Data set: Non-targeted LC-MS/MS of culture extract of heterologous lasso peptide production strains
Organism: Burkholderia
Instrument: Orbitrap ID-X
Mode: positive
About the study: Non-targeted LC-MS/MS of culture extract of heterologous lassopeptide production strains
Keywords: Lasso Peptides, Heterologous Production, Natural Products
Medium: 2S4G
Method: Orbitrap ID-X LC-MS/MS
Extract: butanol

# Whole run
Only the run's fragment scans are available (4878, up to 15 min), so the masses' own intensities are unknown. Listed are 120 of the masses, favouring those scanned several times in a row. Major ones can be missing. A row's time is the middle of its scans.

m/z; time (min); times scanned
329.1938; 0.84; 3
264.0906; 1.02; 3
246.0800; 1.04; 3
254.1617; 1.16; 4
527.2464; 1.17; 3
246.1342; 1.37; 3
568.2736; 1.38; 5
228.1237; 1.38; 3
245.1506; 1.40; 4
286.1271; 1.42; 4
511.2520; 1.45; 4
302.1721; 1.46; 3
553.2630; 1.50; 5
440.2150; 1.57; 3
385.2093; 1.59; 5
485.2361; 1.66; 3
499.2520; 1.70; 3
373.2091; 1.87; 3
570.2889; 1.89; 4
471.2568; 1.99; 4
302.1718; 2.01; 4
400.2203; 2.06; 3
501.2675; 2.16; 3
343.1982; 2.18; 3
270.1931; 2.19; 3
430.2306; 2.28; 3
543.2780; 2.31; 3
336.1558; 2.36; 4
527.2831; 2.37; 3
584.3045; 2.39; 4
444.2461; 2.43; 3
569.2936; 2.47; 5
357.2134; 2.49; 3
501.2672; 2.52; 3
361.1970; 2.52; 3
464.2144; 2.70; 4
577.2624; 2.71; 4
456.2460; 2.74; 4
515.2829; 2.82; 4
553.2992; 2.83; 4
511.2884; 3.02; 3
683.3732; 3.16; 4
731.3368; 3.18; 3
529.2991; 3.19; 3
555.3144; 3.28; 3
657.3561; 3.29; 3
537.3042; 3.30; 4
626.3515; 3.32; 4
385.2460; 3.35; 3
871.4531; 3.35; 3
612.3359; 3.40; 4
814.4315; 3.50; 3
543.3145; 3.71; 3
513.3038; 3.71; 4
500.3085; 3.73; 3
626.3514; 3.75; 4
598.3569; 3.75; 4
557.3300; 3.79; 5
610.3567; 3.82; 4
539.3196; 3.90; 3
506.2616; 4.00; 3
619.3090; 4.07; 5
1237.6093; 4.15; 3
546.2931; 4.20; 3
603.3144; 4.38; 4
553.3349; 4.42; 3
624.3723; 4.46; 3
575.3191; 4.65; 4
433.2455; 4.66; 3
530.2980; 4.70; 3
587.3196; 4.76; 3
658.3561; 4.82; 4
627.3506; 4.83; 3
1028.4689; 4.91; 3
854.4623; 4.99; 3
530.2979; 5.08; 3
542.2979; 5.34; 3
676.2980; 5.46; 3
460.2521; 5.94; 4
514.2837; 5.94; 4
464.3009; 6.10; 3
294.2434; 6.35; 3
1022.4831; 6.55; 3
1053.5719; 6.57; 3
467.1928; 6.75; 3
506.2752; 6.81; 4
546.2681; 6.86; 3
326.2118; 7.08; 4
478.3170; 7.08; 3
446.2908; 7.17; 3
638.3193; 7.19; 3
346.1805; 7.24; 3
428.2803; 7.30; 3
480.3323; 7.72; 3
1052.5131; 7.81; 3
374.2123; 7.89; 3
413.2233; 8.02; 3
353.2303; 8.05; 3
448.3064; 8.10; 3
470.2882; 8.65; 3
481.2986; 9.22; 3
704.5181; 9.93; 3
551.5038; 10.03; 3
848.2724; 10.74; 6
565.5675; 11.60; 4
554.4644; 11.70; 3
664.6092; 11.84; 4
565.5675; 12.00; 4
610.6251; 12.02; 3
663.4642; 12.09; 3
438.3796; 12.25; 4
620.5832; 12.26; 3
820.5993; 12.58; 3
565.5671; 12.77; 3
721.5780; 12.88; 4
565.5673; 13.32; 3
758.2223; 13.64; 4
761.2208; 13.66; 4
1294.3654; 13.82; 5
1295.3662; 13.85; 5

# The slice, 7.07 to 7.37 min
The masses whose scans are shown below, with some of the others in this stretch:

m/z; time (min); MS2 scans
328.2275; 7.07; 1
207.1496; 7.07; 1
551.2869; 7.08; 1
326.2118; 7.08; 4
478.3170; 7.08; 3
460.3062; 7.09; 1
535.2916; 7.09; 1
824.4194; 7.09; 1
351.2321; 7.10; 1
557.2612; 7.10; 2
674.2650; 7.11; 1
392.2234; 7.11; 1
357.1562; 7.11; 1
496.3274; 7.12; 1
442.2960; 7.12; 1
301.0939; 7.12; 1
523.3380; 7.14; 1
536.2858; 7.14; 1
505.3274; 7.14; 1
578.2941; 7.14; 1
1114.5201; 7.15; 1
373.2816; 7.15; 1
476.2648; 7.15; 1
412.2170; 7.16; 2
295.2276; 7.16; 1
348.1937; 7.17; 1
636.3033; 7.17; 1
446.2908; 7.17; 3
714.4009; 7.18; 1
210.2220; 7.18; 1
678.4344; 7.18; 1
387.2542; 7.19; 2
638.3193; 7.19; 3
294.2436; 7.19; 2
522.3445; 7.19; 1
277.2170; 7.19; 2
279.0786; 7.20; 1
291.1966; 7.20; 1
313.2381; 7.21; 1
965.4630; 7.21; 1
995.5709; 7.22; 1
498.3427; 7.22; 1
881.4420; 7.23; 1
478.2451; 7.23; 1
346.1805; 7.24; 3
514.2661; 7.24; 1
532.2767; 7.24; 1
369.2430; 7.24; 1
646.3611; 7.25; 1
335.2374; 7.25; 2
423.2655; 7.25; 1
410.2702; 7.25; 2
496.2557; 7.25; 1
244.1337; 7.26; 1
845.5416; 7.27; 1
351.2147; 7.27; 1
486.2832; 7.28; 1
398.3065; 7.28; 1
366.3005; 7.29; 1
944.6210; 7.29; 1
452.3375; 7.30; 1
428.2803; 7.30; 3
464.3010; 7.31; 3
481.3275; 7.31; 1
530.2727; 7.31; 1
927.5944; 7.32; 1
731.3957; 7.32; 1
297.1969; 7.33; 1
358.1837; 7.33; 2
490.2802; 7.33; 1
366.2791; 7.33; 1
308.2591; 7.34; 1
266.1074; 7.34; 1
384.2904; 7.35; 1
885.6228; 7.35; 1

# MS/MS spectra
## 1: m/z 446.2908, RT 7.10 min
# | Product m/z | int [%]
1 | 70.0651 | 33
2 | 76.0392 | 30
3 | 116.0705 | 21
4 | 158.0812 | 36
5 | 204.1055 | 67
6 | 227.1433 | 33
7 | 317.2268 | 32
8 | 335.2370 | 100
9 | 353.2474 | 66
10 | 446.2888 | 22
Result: [M+H-H2O]+ of C26H41NO6; a weak lead is 7-oxo-glycodeoxycholate, CC(CCC(=O)NCC(=O)O)C1CCC2C3C(=O)CC4CC(O)CCC4(C)C3CC(O)C12C or something close to it. Likely class: Steroids and steroid derivatives.
Candidates for C26H41NO6 [M+H-H2O]+, with the chance of each:
0.40 7-oxo-glycodeoxycholate, CC(CCC(=O)NCC(=O)O)C1CCC2C3C(=O)CC4CC(O)CCC4(C)C3CC(O)C12C
0.60 not listed
Fragment ions:
70.0651 = C4H8N+
76.0392 = C2H6NO2+
116.0705 = C5H10NO2+
158.0812 = C7H12NO3+
227.1433 = C16H19O+
317.2268 = C24H29+
335.2370 = C24H31O+
353.2474 = C24H33O2+ (C2H7NO3 lost)
446.2888 = C26H40NO5+ precursor

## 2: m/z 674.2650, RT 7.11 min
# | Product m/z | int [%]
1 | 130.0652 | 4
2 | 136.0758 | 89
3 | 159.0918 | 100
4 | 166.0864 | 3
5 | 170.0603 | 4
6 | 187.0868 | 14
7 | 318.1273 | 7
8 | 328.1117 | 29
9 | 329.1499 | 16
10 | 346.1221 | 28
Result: The ion is C35H40N5O7S+.
Fragment ions:
136.0758 = C8H10NO+
159.0918 = C10H11N2+
187.0868 = C11H11N2O+

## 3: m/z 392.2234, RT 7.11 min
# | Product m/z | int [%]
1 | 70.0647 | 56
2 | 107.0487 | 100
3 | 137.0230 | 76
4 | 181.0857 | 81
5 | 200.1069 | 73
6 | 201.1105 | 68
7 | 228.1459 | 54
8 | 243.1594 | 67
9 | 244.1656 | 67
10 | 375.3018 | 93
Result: By mass alone: 70.0647 C4H8N+. Commonly read as 70.0647 (proline immonium), though other structures fit. Formula: undetermined. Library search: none.

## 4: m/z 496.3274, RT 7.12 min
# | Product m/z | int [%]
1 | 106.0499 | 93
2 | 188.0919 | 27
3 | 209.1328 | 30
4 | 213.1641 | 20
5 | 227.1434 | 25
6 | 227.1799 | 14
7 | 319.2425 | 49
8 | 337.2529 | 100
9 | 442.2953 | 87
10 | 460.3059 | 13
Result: Level 2: Ser-CA | C27H45NO7 | [M+H]+ | CC(CCC(=O)NC(CO)C(=O)O)C1CCC2C3C(O)CC4CC(O)CCC4(C)C3CC(O)C12C.
Fragment ions:
106.0499 = C3H8NO3+
188.0919 = C8H14NO4+ from *C(C)CCC(=O)NC(CO)C(=O)O
209.1328 = C16H17+
213.1641 = C16H21+
227.1434 = C16H19O+
227.1799 = C17H23+
319.2425 = C24H31+
337.2529 = C24H33O+
442.2953 = C27H40NO4+ (3 H2O lost)
460.3059 = C27H42NO5+ (2 H2O lost)

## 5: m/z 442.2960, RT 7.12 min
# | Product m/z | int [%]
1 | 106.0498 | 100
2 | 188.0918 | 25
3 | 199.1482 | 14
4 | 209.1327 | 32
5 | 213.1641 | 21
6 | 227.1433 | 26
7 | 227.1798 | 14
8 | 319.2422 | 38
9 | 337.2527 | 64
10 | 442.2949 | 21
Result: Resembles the [M+H-2H2O]+ spectrum of Ser-DCA (CC(CCC(=O)NC(CO)C(=O)O)C1CCC2C3CCC4CC(O)CCC4(C)C3CC(O)C12C, m/z 444.3108); the precursor differs by -H2. 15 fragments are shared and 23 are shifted. Ion formula C27H40NO4+. Treat the relationship as a lead only.
Fragment ions:
106.0498 = C3H8NO3+
188.0918 = C8H14NO4+
199.1482 = C15H19+
209.1327 = C16H17+
213.1641 = C16H21+
227.1433 = C16H19O+
227.1798 = C17H23+
319.2422 = C24H31+ (C3H9NO4 lost)
337.2527 = C24H33O+ (C3H7NO3 lost)
442.2949 = C27H40NO4+ precursor

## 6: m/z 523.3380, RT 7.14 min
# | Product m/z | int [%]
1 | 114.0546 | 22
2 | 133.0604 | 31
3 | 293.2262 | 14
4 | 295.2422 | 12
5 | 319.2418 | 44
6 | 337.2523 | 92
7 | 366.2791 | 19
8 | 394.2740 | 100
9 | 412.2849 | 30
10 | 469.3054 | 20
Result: [M+H]+ of C28H46N2O7; probably CC(CCC(=O)NCC(=O)NCC(=O)O)C1CCC2C3C(O)CC4CC(O)CCC4(C)C3CC(O)C12C or a near isomer. Likely class: Steroids and steroid derivatives.
Candidates for C28H46N2O7 [M+H]+, with the chance of each:
0.45 CC(CCC(=O)NCC(=O)NCC(=O)O)C1CCC2C3C(O)CC4CC(O)CCC4(C)C3CC(O)C12C
0.55 not listed
Fragment ions:
114.0546 = C5H8NO2+
133.0604 = C4H9N2O3+
295.2422 = C22H31+
366.2791 = C25H36NO+
394.2740 = C26H36NO2+
412.2849 = C26H38NO3+
469.3054 = C28H41N2O4+ (3 H2O lost)

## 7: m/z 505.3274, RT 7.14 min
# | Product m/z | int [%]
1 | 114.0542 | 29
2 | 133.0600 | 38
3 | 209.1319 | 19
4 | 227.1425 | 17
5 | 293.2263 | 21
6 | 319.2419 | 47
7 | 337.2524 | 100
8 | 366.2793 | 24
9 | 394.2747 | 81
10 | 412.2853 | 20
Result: Comes out with scan 6, and together they fit one molecule, C28H46N2O7, as [M+H]+ there and [M+H-H2O]+ here. So this ion is probably C28H45N2O6+.
Fragment ions:
114.0542 = C5H8NO2+
133.0600 = C4H9N2O3+
209.1319 = C16H17+
227.1425 = C16H19O+
293.2263 = C22H29+
337.2524 = C24H33O+ (C4H12N2O5 lost)
366.2793 = C25H36NO+ (C3H9NO5 lost)
394.2747 = C26H36NO2+
412.2853 = C26H38NO3+ (C2H7NO3 lost)

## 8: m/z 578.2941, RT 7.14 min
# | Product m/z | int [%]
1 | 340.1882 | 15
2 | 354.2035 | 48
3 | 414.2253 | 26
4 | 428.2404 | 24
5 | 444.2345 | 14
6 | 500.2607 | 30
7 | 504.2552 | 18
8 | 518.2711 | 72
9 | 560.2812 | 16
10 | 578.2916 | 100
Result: Likely formula C28H45NO10 ([M+Na]+, ion C28H45NNaO10+).
Candidates for C28H45NO10 [M+Na]+, with the chance of each:
0.16 CCC(=O)OC(C)C=CC(=O)NC1CC(C)C(CC=C(C)C=CC2OC(C)(O)C(O)C(O)(CO)C2O)OC1C
0.84 not listed
Fragment ions:
340.1882 = C19H27NNaO3+
354.2035 = C20H29NNaO3+
414.2253 = C22H33NNaO5+ (C6H12O5 lost)
428.2404 = C23H35NNaO5+ (C5H10O5 lost)
444.2345 = C23H35NNaO6+ (C5H10O4 lost)
500.2607 = C26H39NNaO7+ (C2H6O3 lost)
504.2552 = C25H39NNaO8+ (C3H6O2 lost)
518.2711 = C26H41NNaO8+ (C2H4O2 lost)
560.2812 = C28H43NNaO9+ (H2O lost)
578.2916 = C28H45NNaO10+ precursor

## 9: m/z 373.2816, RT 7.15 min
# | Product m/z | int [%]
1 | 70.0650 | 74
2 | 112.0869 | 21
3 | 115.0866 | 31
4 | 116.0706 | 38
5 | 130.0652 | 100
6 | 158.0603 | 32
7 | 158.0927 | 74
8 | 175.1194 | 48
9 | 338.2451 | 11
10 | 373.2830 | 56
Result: Likely formula C18H36N4O4 ([M+H]+, ion C18H37N4O4+). Likely class: Carboxylic acids and derivatives.
Candidates for C18H36N4O4 [M+H]+, with the chance of each:
0.19 CCCCCCCCCC(O)CC(=O)NC(CCCNC(=N)N)C(=O)O (in silico)
0.81 not listed
Fragment ions:
70.0650 = C4H8N+
112.0869 = C5H10N3+
115.0866 = C5H11N2O+
116.0706 = C5H10NO2+
130.0652 = C9H8N+
158.0603 = C10H8NO+
158.0927 = C6H12N3O2+
175.1194 = C6H15N4O2+ (C12H22O2 lost)
338.2451 = C18H32N3O3+ (H2O + NH3 lost)
373.2830 = C18H37N4O4+ precursor

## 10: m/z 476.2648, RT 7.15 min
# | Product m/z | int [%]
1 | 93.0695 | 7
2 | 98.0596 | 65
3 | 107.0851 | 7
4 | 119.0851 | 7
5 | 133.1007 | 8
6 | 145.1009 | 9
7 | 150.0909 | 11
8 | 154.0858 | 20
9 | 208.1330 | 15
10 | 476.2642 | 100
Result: The ion is C26H38NO7+.
Fragment ions:
93.0695 = C7H9+
98.0596 = C5H8NO+
107.0851 = C8H11+
119.0851 = C9H11+
133.1007 = C10H13+
145.1009 = C11H13+
150.0909 = C9H12NO+
154.0858 = C8H12NO2+
208.1330 = C12H18NO2+
476.2642 = C26H38NO7+ precursor

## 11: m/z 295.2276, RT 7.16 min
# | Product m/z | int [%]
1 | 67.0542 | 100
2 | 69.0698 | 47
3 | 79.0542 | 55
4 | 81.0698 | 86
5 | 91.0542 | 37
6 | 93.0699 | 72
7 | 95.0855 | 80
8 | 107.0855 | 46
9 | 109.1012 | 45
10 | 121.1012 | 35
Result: The ion is C18H31O3+.
Fragment ions:
67.0542 = C5H7+
69.0698 = C5H9+
79.0542 = C6H7+
81.0698 = C6H9+
91.0542 = C7H7+
93.0699 = C7H9+
95.0855 = C7H11+
107.0855 = C8H11+ (C10H20O3 lost)
109.1012 = C8H13+ (C10H18O3 lost)
121.1012 = C9H13+ (C9H18O3 lost)

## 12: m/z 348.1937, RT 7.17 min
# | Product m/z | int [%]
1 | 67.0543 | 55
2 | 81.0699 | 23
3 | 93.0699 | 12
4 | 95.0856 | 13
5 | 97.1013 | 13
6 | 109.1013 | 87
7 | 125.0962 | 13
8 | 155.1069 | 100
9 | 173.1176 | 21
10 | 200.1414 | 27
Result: The ion is C21H27NNaO2+. Another ion of the same compound would help confirm this.
Fragment ions:
67.0543 = C5H7+
81.0699 = C6H9+
93.0699 = C7H9+
95.0856 = C7H11+
97.1013 = C7H13+
109.1013 = C8H13+
125.0962 = C8H13O+
155.1069 = C9H15O2+ (C12H12NNa lost)
200.1414 = C12H19NNa+ (C9H8O2 lost)

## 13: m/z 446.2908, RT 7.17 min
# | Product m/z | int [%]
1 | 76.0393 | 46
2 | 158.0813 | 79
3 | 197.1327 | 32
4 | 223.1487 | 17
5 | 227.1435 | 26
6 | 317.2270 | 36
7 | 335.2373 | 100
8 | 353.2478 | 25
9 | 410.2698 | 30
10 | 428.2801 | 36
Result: [M+H-H2O]+ of C26H41NO6; a weak lead is 7-oxo-glycodeoxycholate, CC(CCC(=O)NCC(=O)O)C1CCC2C3C(=O)CC4CC(O)CCC4(C)C3CC(O)C12C or something close to it.
Candidates for C26H41NO6 [M+H-H2O]+, with the chance of each:
0.42 7-oxo-glycodeoxycholate, CC(CCC(=O)NCC(=O)O)C1CCC2C3C(=O)CC4CC(O)CCC4(C)C3CC(O)C12C
0.58 not listed
Fragment ions:
76.0393 = C2H6NO2+
158.0813 = C7H12NO3+
197.1327 = C15H17+
223.1487 = C17H19+
227.1435 = C16H19O+
317.2270 = C24H29+
335.2373 = C24H31O+
353.2478 = C24H33O2+ (C2H7NO3 lost)
410.2698 = C26H36NO3+ (2 H2O lost)
428.2801 = C26H38NO4+ (H2O lost)

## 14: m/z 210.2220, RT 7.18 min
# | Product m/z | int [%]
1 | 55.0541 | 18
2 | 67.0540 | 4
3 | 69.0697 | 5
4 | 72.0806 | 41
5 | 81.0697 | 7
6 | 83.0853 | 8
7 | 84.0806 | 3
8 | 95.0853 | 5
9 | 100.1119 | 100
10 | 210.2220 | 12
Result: The ion is C14H28N+.
Fragment ions:
55.0541 = C4H7+ (C10H21N lost)
69.0697 = C5H9+ (C9H19N lost)
72.0806 = C4H10N+ (C10H18 lost)
81.0697 = C6H9+ (C8H19N lost)
83.0853 = C6H11+ (C8H17N lost)
95.0853 = C7H11+ (C7H17N lost)
100.1119 = C6H14N+ (C8H14 lost)
210.2220 = C14H28N+ precursor

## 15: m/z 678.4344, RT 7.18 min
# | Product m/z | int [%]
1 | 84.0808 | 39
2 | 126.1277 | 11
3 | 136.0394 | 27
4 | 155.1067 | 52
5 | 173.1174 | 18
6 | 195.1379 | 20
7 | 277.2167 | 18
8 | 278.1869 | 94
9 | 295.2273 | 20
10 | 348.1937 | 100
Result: Formula candidates: C34H65NO10P+ 0.62; C36H60N3O9+ 0.10. Assuming C34H65NO10P+: peaks explained: 348.1937 C16H31NO5P+, 295.2273 C18H31O3+, 278.1869 C13H29NO3P+, 277.2167 C18H29O2+, 195.1379 C12H19O2+, 173.1174 C9H17O3+, 155.1067 C9H15O2+, 136.0394 C7H6NO2+, 126.1277 C8H16N+, 84.0808 C5H10N+. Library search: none.

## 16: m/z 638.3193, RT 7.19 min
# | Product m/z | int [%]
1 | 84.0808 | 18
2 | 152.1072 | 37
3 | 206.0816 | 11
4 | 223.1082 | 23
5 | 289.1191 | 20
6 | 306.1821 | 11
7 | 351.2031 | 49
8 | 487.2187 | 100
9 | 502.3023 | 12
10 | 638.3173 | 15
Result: Likely formula C33H43N5O8 ([M+H]+, ion C33H44N5O8+).
Fragment ions:
84.0808 = C5H10N+
152.1072 = C9H14NO+
206.0816 = C11H12NO3+
223.1082 = C11H15N2O3+
289.1191 = C15H17N2O4+
306.1821 = C16H24N3O3+
351.2031 = C17H27N4O4+
487.2187 = C24H31N4O7+ (C9H13NO lost)
502.3023 = C26H40N5O5+ (C7H4O3 lost)
638.3173 = C33H44N5O8+ precursor

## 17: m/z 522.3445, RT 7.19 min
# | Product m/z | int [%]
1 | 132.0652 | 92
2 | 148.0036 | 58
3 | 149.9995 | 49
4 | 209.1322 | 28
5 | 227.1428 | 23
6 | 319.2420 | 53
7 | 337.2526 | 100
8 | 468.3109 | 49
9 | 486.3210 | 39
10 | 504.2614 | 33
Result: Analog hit: Ser-CA | CC(CCC(=O)NC(CO)C(=O)O)C1CCC2C3C(O)CC4CC(O)CCC4(C)C3CC(O)C12C | [M+H]+ | delta +26.0157 | +C2H2. 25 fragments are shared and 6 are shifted. Likely C29H47NO7, observed as [M+H]+. The link is tentative.
Fragment ions:
132.0652 = C5H10NO3+
209.1322 = C16H17+
227.1428 = C16H19O+
468.3109 = C29H42NO4+ (3 H2O lost)
486.3210 = C29H44NO5+ (2 H2O lost)

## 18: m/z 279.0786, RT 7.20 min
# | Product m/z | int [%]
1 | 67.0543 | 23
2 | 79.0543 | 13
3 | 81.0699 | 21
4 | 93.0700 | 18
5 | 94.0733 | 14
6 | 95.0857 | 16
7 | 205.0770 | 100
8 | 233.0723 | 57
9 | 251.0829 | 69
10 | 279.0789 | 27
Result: Neutral losses: CO to 251.0829, CH2O2 to 233.0723, C2H2O3 to 205.0770. Formula candidates: C14H16O4P+ 0.62. Top candidate: [M+H]+ of C14H15O4P. Assuming C14H16O4P+: assigned ions: 251.0829 C13H16O3P+, 95.0857 C7H11+, 93.0700 C7H9+, 81.0699 C6H9+, 79.0543 C6H7+, 67.0543 C5H7+. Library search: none.

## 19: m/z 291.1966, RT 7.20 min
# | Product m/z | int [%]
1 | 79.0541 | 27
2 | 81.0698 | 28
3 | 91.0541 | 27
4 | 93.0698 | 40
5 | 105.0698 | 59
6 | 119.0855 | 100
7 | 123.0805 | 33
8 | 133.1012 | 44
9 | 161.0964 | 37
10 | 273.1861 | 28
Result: The ion is C18H27O3+.
Fragment ions:
79.0541 = C6H7+
81.0698 = C6H9+
91.0541 = C7H7+
93.0698 = C7H9+ (C11H18O3 lost)
105.0698 = C8H9+ (C10H18O3 lost)
119.0855 = C9H11+ (C9H16O3 lost)
123.0805 = C8H11O+ (C10H16O2 lost)
133.1012 = C10H13+ (C8H14O3 lost)
161.0964 = C11H13O+ (C7H14O2 lost)
273.1861 = C18H25O2+ (H2O lost)

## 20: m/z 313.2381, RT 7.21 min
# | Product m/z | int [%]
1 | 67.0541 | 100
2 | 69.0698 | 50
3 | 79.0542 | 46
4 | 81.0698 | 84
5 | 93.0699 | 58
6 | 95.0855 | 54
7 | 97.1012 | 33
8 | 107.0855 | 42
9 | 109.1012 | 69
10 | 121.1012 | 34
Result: The ion is C18H33O4+.
Fragment ions:
67.0541 = C5H7+
69.0698 = C5H9+
79.0542 = C6H7+
81.0698 = C6H9+
93.0699 = C7H9+
95.0855 = C7H11+
97.1012 = C7H13+
107.0855 = C8H11+
109.1012 = C8H13+
121.1012 = C9H13+ (C9H20O4 lost)

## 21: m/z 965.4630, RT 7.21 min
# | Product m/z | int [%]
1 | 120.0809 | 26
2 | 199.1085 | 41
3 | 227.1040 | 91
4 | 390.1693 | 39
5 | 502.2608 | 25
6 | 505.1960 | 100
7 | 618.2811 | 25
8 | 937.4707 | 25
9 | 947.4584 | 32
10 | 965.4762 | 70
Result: By mass alone: 120.0809 C8H10N+. Commonly read as 120.0809 (phenylalanine immonium), though other structures fit. Formula: undetermined. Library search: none.

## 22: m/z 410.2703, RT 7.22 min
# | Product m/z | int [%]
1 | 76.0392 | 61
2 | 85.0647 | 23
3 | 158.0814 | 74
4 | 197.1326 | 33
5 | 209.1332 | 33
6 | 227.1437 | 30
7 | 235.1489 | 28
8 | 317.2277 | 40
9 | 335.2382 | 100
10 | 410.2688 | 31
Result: Neutral losses: C2H5NO2 to 335.2382. Formula candidates: C26H36NO3+ 0.85. Top candidate: [M+H]+ of C26H35NO3. Assuming C26H36NO3+: peaks explained: 335.2382 C24H31O+, 317.2277 C24H29+, 235.1489 C18H19+, 227.1437 C16H19O+, 209.1332 C16H17+, 197.1326 C15H17+, 158.0814 C7H12NO3+, 85.0647 C5H9O+, 76.0392 C2H6NO2+. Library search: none. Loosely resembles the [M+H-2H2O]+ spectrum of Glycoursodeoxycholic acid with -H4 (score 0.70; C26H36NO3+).

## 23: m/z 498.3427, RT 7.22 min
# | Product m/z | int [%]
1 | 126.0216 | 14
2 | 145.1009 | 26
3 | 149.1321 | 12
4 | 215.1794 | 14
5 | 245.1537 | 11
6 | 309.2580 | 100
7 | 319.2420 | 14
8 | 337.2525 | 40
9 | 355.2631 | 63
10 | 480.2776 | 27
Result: Likely formula C27H44O7 ([M+NH4]+, ion C27H48NO7+).
Fragment ions:
145.1009 = C11H13+
149.1321 = C11H17+
215.1794 = C16H23+
245.1537 = C16H21O2+
319.2420 = C24H31+
337.2525 = C24H33O+
355.2631 = C24H35O2+

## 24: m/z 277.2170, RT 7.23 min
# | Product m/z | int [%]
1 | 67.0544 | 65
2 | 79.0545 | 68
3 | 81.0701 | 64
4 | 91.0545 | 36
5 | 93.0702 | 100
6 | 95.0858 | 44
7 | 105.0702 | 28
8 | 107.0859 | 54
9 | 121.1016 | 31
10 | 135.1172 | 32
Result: The ion is C18H29O2+.
Fragment ions:
67.0544 = C5H7+
79.0545 = C6H7+ (C12H22O2 lost)
81.0701 = C6H9+ (C12H20O2 lost)
91.0545 = C7H7+ (C11H22O2 lost)
93.0702 = C7H9+ (C11H20O2 lost)
95.0858 = C7H11+ (C11H18O2 lost)
105.0702 = C8H9+ (C10H20O2 lost)
107.0859 = C8H11+ (C10H18O2 lost)
121.1016 = C9H13+ (C9H16O2 lost)
135.1172 = C10H15+ (C8H14O2 lost)

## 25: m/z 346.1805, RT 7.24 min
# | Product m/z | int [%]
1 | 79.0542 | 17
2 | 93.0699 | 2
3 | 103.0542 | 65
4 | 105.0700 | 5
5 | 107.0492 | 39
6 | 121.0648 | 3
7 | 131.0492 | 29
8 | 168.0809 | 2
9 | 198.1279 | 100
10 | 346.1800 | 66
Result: The ion is C23H24NO2+.
Fragment ions:
79.0542 = C6H7+
103.0542 = C8H7+
105.0700 = C8H9+
107.0492 = C7H7O+
131.0492 = C9H7O+
198.1279 = C14H16N+ (C9H8O2 lost)
346.1800 = C23H24NO2+ precursor

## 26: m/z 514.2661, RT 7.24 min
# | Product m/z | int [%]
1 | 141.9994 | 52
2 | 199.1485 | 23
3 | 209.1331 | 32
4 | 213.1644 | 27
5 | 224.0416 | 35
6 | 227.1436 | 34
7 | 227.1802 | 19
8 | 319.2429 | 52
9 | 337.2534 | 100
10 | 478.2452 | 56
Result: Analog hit: Taurocholic acid | CC(CCC(=O)NCCS(=O)(=O)O)C1CCC2C3C(O)CC4CC(O)CCC4(C)C3CC(O)C12C | [M+H-H2O]+ | delta +15.9772 | +S -O. (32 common, 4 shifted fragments) Ion formula C26H44NO5S2+. Treat the relationship as a lead only.
Fragment ions:
141.9994 = C2H8NO2S2+
199.1485 = C15H19+
209.1331 = C16H17+
213.1644 = C16H21+
224.0416 = C7H14NO3S2+
227.1436 = C16H19O+
227.1802 = C17H23+
319.2429 = C24H31+
337.2534 = C24H33O+
478.2452 = C26H40NO3S2+ (2 H2O lost)

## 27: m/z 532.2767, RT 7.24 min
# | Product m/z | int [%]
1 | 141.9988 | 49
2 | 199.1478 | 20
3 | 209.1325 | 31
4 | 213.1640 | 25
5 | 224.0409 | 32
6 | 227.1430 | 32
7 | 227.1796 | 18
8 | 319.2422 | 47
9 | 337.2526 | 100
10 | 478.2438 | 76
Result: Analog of Taurocholic acid (CC(CCC(=O)NCCS(=O)(=O)O)C1CCC2C3C(O)CC4CC(O)CCC4(C)C3CC(O)C12C); mass difference +15.9772, +S -O. 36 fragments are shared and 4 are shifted. So [M+H]+ of C26H45NO6S2. The scaffold is a hypothesis.
Fragment ions:
141.9988 = C2H8NO2S2+
199.1478 = C15H19+
209.1325 = C16H17+
213.1640 = C16H21+
224.0409 = C7H14NO3S2+
227.1430 = C16H19O+
227.1796 = C17H23+
319.2422 = C24H31+
337.2526 = C24H33O+
478.2438 = C26H40NO3S2+ (3 H2O lost)

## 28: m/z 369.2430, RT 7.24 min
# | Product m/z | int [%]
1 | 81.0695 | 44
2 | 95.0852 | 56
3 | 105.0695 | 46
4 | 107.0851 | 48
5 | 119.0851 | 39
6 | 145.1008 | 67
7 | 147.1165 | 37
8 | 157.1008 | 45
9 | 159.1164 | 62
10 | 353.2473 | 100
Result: By mass alone: 159.1164 C12H15+, 157.1008 C12H13+, 147.1165 C11H15+, 145.1008 C11H13+, 119.0851 C9H11+, 107.0851 C8H11+, 105.0695 C8H9+, 95.0852 C7H11+, 81.0695 C6H9+. Formula: undetermined. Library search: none.

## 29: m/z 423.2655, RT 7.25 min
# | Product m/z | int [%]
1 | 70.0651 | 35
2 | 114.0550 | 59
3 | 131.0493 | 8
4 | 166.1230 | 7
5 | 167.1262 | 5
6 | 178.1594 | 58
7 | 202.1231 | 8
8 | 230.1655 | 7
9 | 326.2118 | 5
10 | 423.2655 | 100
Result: The ion is C26H35N2O3+.
Fragment ions:
70.0651 = C4H8N+
114.0550 = C5H8NO2+
131.0493 = C9H7O+
166.1230 = C10H16NO+
178.1594 = C12H20N+
202.1231 = C13H16NO+
326.2118 = C21H28NO2+ (C5H7NO lost)
423.2655 = C26H35N2O3+ precursor

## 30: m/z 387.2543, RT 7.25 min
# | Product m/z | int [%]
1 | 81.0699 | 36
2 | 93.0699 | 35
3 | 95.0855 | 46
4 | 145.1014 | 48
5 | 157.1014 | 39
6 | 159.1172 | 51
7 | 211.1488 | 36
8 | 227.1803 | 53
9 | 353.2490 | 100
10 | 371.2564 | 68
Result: Best ion formula, uncertain: C24H35O4+.
Fragment ions:
81.0699 = C6H9+
93.0699 = C7H9+
95.0855 = C7H11+
145.1014 = C11H13+
157.1014 = C12H13+
159.1172 = C12H15+
211.1488 = C16H19+ (C8H16O4 lost)
227.1803 = C17H23+ (C7H12O4 lost)

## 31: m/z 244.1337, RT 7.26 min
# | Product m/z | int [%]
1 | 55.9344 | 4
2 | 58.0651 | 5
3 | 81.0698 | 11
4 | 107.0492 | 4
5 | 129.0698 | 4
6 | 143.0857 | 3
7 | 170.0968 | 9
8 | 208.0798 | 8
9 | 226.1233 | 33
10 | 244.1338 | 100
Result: The ion is C15H18NO2+.
Fragment ions:
58.0651 = C3H8N+ (C12H10O2 lost)
81.0698 = C6H9+ (C9H9NO2 lost)
107.0492 = C7H7O+ (C8H11NO lost)
129.0698 = C10H9+ (C5H9NO2 lost)
143.0857 = C11H11+ (C4H7NO2 lost)
170.0968 = C12H12N+ (C3H6O2 lost)
226.1233 = C15H16NO+ (H2O lost)
244.1338 = C15H18NO2+ precursor

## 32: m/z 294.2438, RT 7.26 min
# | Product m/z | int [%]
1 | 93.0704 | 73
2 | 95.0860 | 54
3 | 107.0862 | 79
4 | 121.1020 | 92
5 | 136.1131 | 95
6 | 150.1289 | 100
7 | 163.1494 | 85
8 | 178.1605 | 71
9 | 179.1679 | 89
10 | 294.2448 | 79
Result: By mass alone: 107.0862 C8H11+, 95.0860 C7H11+, 93.0704 C7H9+. Formula: undetermined. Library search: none.

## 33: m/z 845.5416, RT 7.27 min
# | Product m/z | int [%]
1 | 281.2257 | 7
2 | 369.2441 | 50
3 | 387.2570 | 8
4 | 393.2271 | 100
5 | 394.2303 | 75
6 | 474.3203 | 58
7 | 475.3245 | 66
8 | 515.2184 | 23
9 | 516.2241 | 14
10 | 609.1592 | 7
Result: Best ion formula, uncertain: C48H77O12+.
Fragment ions:
281.2257 = C21H29+
369.2441 = C24H33O3+
393.2271 = C22H33O6+
394.2303 = C29H30O+•

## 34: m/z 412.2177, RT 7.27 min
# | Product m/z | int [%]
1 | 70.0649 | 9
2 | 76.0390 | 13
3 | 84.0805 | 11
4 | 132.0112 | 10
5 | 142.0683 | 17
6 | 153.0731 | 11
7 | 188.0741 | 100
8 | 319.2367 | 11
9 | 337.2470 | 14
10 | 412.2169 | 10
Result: By mass alone: 84.0805 C5H10N+, 76.0390 C2H6NO2+, 70.0649 C4H8N+. Formula: undetermined. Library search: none.

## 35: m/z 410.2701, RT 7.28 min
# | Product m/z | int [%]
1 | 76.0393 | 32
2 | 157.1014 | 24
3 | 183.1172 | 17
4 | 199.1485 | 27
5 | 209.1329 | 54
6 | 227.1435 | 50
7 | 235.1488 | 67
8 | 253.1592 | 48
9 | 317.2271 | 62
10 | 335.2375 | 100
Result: Best ion formula, uncertain: C26H36NO3+.
Fragment ions:
76.0393 = C2H6NO2+
157.1014 = C12H13+
183.1172 = C14H15+
199.1485 = C15H19+
209.1329 = C16H17+
227.1435 = C16H19O+ (C10H17NO2 lost)
235.1488 = C18H19+ (C8H17NO3 lost)
253.1592 = C18H21O+ (C8H15NO2 lost)
317.2271 = C24H29+ (C2H7NO3 lost)
335.2375 = C24H31O+ (C2H5NO2 lost)

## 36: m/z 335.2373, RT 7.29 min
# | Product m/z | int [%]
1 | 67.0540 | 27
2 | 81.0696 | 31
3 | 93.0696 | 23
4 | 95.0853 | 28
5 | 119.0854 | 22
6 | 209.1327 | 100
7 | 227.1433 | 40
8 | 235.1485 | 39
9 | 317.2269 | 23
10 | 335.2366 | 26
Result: Best ion formula, uncertain: C24H31O+.
Fragment ions:
67.0540 = C5H7+
81.0696 = C6H9+
93.0696 = C7H9+
95.0853 = C7H11+
119.0854 = C9H11+
209.1327 = C16H17+ (C8H14O lost)
227.1433 = C16H19O+ (C8H12 lost)
235.1485 = C18H19+ (C6H12O lost)
317.2269 = C24H29+ (H2O lost)
335.2366 = C24H31O+ precursor

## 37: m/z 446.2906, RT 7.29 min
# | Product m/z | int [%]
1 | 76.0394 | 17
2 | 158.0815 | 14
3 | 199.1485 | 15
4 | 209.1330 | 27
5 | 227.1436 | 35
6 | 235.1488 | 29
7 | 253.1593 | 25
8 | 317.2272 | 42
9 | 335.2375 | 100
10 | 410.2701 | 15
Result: The ion is C26H40NO5+. Likely class: Steroids and steroid derivatives.
Fragment ions:
76.0394 = C2H6NO2+
158.0815 = C7H12NO3+
199.1485 = C15H19+
209.1330 = C16H17+
227.1436 = C16H19O+
235.1488 = C18H19+
253.1593 = C18H21O+ (C8H19NO4 lost)
317.2272 = C24H29+
335.2375 = C24H31O+
410.2701 = C26H36NO3+ (2 H2O lost)

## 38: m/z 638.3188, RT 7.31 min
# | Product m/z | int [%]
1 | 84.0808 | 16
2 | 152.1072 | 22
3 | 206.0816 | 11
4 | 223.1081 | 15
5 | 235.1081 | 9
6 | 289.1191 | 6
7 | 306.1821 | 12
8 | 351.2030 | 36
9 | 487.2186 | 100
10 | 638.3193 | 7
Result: Likely formula C33H43N5O8 ([M+H]+, ion C33H44N5O8+).
Fragment ions:
84.0808 = C5H10N+
152.1072 = C9H14NO+
206.0816 = C11H12NO3+
223.1081 = C11H15N2O3+
235.1081 = C12H15N2O3+
289.1191 = C15H17N2O4+
306.1821 = C16H24N3O3+
487.2186 = C24H31N4O7+ (C9H13NO lost)
638.3193 = C33H44N5O8+ precursor

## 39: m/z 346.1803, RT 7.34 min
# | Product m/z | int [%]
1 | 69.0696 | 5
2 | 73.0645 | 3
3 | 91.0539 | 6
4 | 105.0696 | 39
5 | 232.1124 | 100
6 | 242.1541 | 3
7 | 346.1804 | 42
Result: Likely formula C23H24NO2 ([M]+, ion C23H24NO2+). Likely class: Pyridines and derivatives.
Candidates for C23H24NO2 [M]+, with the chance of each:
0.12 O=C(O)CCCCC[n+]1cc(-c2ccccc2)cc(-c2ccccc2)c1 (in silico)
0.03 O=C(O)CCCCC[n+]1ccc(C=Cc2cccc3ccccc23)cc1 (in silico)
0.85 not listed
Fragment ions:
69.0696 = C5H9+
91.0539 = C7H7+
105.0696 = C8H9+
232.1124 = C17H14N+ (C6H10O2 lost)
346.1804 = C23H24NO2+ precursor

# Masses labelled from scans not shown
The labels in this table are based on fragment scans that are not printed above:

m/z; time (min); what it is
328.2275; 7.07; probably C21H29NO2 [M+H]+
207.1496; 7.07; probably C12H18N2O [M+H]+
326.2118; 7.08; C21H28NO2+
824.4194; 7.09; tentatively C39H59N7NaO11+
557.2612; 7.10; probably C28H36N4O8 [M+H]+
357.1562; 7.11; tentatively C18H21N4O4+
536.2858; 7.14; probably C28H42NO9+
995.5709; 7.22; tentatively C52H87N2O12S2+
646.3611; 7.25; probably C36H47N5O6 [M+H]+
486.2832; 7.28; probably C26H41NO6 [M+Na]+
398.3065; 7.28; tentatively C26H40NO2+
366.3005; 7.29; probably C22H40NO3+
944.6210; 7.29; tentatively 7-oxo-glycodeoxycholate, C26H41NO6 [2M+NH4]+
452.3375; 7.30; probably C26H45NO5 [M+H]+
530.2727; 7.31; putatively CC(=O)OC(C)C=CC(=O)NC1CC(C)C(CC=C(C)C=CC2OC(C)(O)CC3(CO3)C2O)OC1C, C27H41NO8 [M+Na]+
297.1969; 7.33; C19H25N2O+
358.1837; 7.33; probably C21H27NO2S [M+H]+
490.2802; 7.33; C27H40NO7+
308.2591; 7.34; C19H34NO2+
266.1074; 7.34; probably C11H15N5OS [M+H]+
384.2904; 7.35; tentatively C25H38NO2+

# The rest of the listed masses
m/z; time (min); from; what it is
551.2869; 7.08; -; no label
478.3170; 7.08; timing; probably [M+H-H2O]+ of the molecule that gives 496.3274 (putatively Ser-CA)
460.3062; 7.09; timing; probably [M+H-2H2O]+ of the molecule that gives 496.3274 (putatively Ser-CA)
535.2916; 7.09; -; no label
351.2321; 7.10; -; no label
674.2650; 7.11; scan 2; C35H40N5O7S+
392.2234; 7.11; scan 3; no label
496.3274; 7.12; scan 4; putatively Ser-CA, C27H45NO7 [M+H]+
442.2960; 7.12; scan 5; C27H40NO4+
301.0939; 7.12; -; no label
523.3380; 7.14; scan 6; likely CC(CCC(=O)NCC(=O)NCC(=O)O)C1CCC2C3C(O)CC4CC(O)CCC4(C)C3CC(O)C12C or an isomer, C28H46N2O7 [M+H]+
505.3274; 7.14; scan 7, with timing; probably [M+H-H2O]+ of the molecule that gives 523.3380 (C28H46N2O7)
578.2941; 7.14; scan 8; probably C28H45NO10 [M+Na]+
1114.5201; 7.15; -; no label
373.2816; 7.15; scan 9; probably C18H36N4O4 [M+H]+
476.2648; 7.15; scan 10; C26H38NO7+
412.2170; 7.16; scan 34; no label
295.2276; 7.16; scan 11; C18H31O3+
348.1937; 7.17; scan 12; probably C21H27NNaO2+
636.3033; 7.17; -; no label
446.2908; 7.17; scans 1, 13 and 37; tentatively 7-oxo-glycodeoxycholate or an isomer, C26H41NO6 [M+H-H2O]+
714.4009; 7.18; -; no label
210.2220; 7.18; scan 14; C14H28N+
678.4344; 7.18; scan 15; no label
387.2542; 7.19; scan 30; tentatively C24H35O4+
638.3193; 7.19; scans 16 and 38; probably C33H43N5O8 [M+H]+
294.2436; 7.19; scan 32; no label
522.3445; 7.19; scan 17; probably C29H47NO7 [M+H]+
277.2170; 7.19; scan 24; C18H29O2+
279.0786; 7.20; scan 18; no label
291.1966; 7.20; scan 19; C18H27O3+
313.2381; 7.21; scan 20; C18H33O4+
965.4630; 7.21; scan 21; no label
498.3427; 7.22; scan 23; probably C27H44O7 [M+NH4]+
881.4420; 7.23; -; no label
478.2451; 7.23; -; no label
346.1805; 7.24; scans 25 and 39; probably C23H24NO2 [M]+
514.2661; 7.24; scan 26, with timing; probably [M+H-H2O]+ of the molecule that gives 532.2767 (C26H45NO6S2)
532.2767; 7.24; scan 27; probably C26H45NO6S2 [M+H]+
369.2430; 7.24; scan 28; no label
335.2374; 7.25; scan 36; tentatively C24H31O+
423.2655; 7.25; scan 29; C26H35N2O3+
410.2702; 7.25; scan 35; tentatively C26H36NO3+
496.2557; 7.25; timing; probably [M+H-2H2O]+ of the molecule that gives 532.2767 (C26H45NO6S2)
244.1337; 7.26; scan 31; C15H18NO2+
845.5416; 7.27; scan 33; tentatively C48H77O12+
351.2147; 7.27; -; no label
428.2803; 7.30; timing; probably [M+H-2H2O]+ of the molecule that gives 944.6210 (tentatively 7-oxo-glycodeoxycholate)
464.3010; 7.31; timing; probably [M+H]+ of the molecule that gives 944.6210 (tentatively 7-oxo-glycodeoxycholate)
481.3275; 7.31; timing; probably [M+NH4]+ of the molecule that gives 944.6210 (tentatively 7-oxo-glycodeoxycholate)
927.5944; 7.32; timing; probably [2M+H]+ of the molecule that gives 944.6210 (tentatively 7-oxo-glycodeoxycholate)
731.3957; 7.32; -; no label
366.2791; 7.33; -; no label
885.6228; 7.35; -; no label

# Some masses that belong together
- At 7.12 min, 3 masses probably come from one molecule, putatively Ser-CA (C27H45NO7): 496.3274 [M+H]+, 478.3170 [M+H-H2O]+ and 460.3062 [M+H-2H2O]+.
- At 7.14 min, 2 masses probably come from one molecule, likely CC(CCC(=O)NCC(=O)NCC(=O)O)C1CCC2C3C(O)CC4CC(O)CCC4(C)C3CC(O)C12C or an isomer (C28H46N2O7): 523.3380 [M+H]+ and 505.3274 [M+H-H2O]+.
- At 7.24 min, 3 masses probably come from one molecule, C26H45NO6S2: 532.2767 [M+H]+, 514.2661 [M+H-H2O]+ and 496.2557 [M+H-2H2O]+.
- At 7.29 min, 5 masses probably come from one molecule, tentatively 7-oxo-glycodeoxycholate (C26H41NO6): 944.6210 [2M+NH4]+, 464.3010 [M+H]+, 481.3275 [M+NH4]+, 428.2803 [M+H-2H2O]+ and 927.5944 [2M+H]+.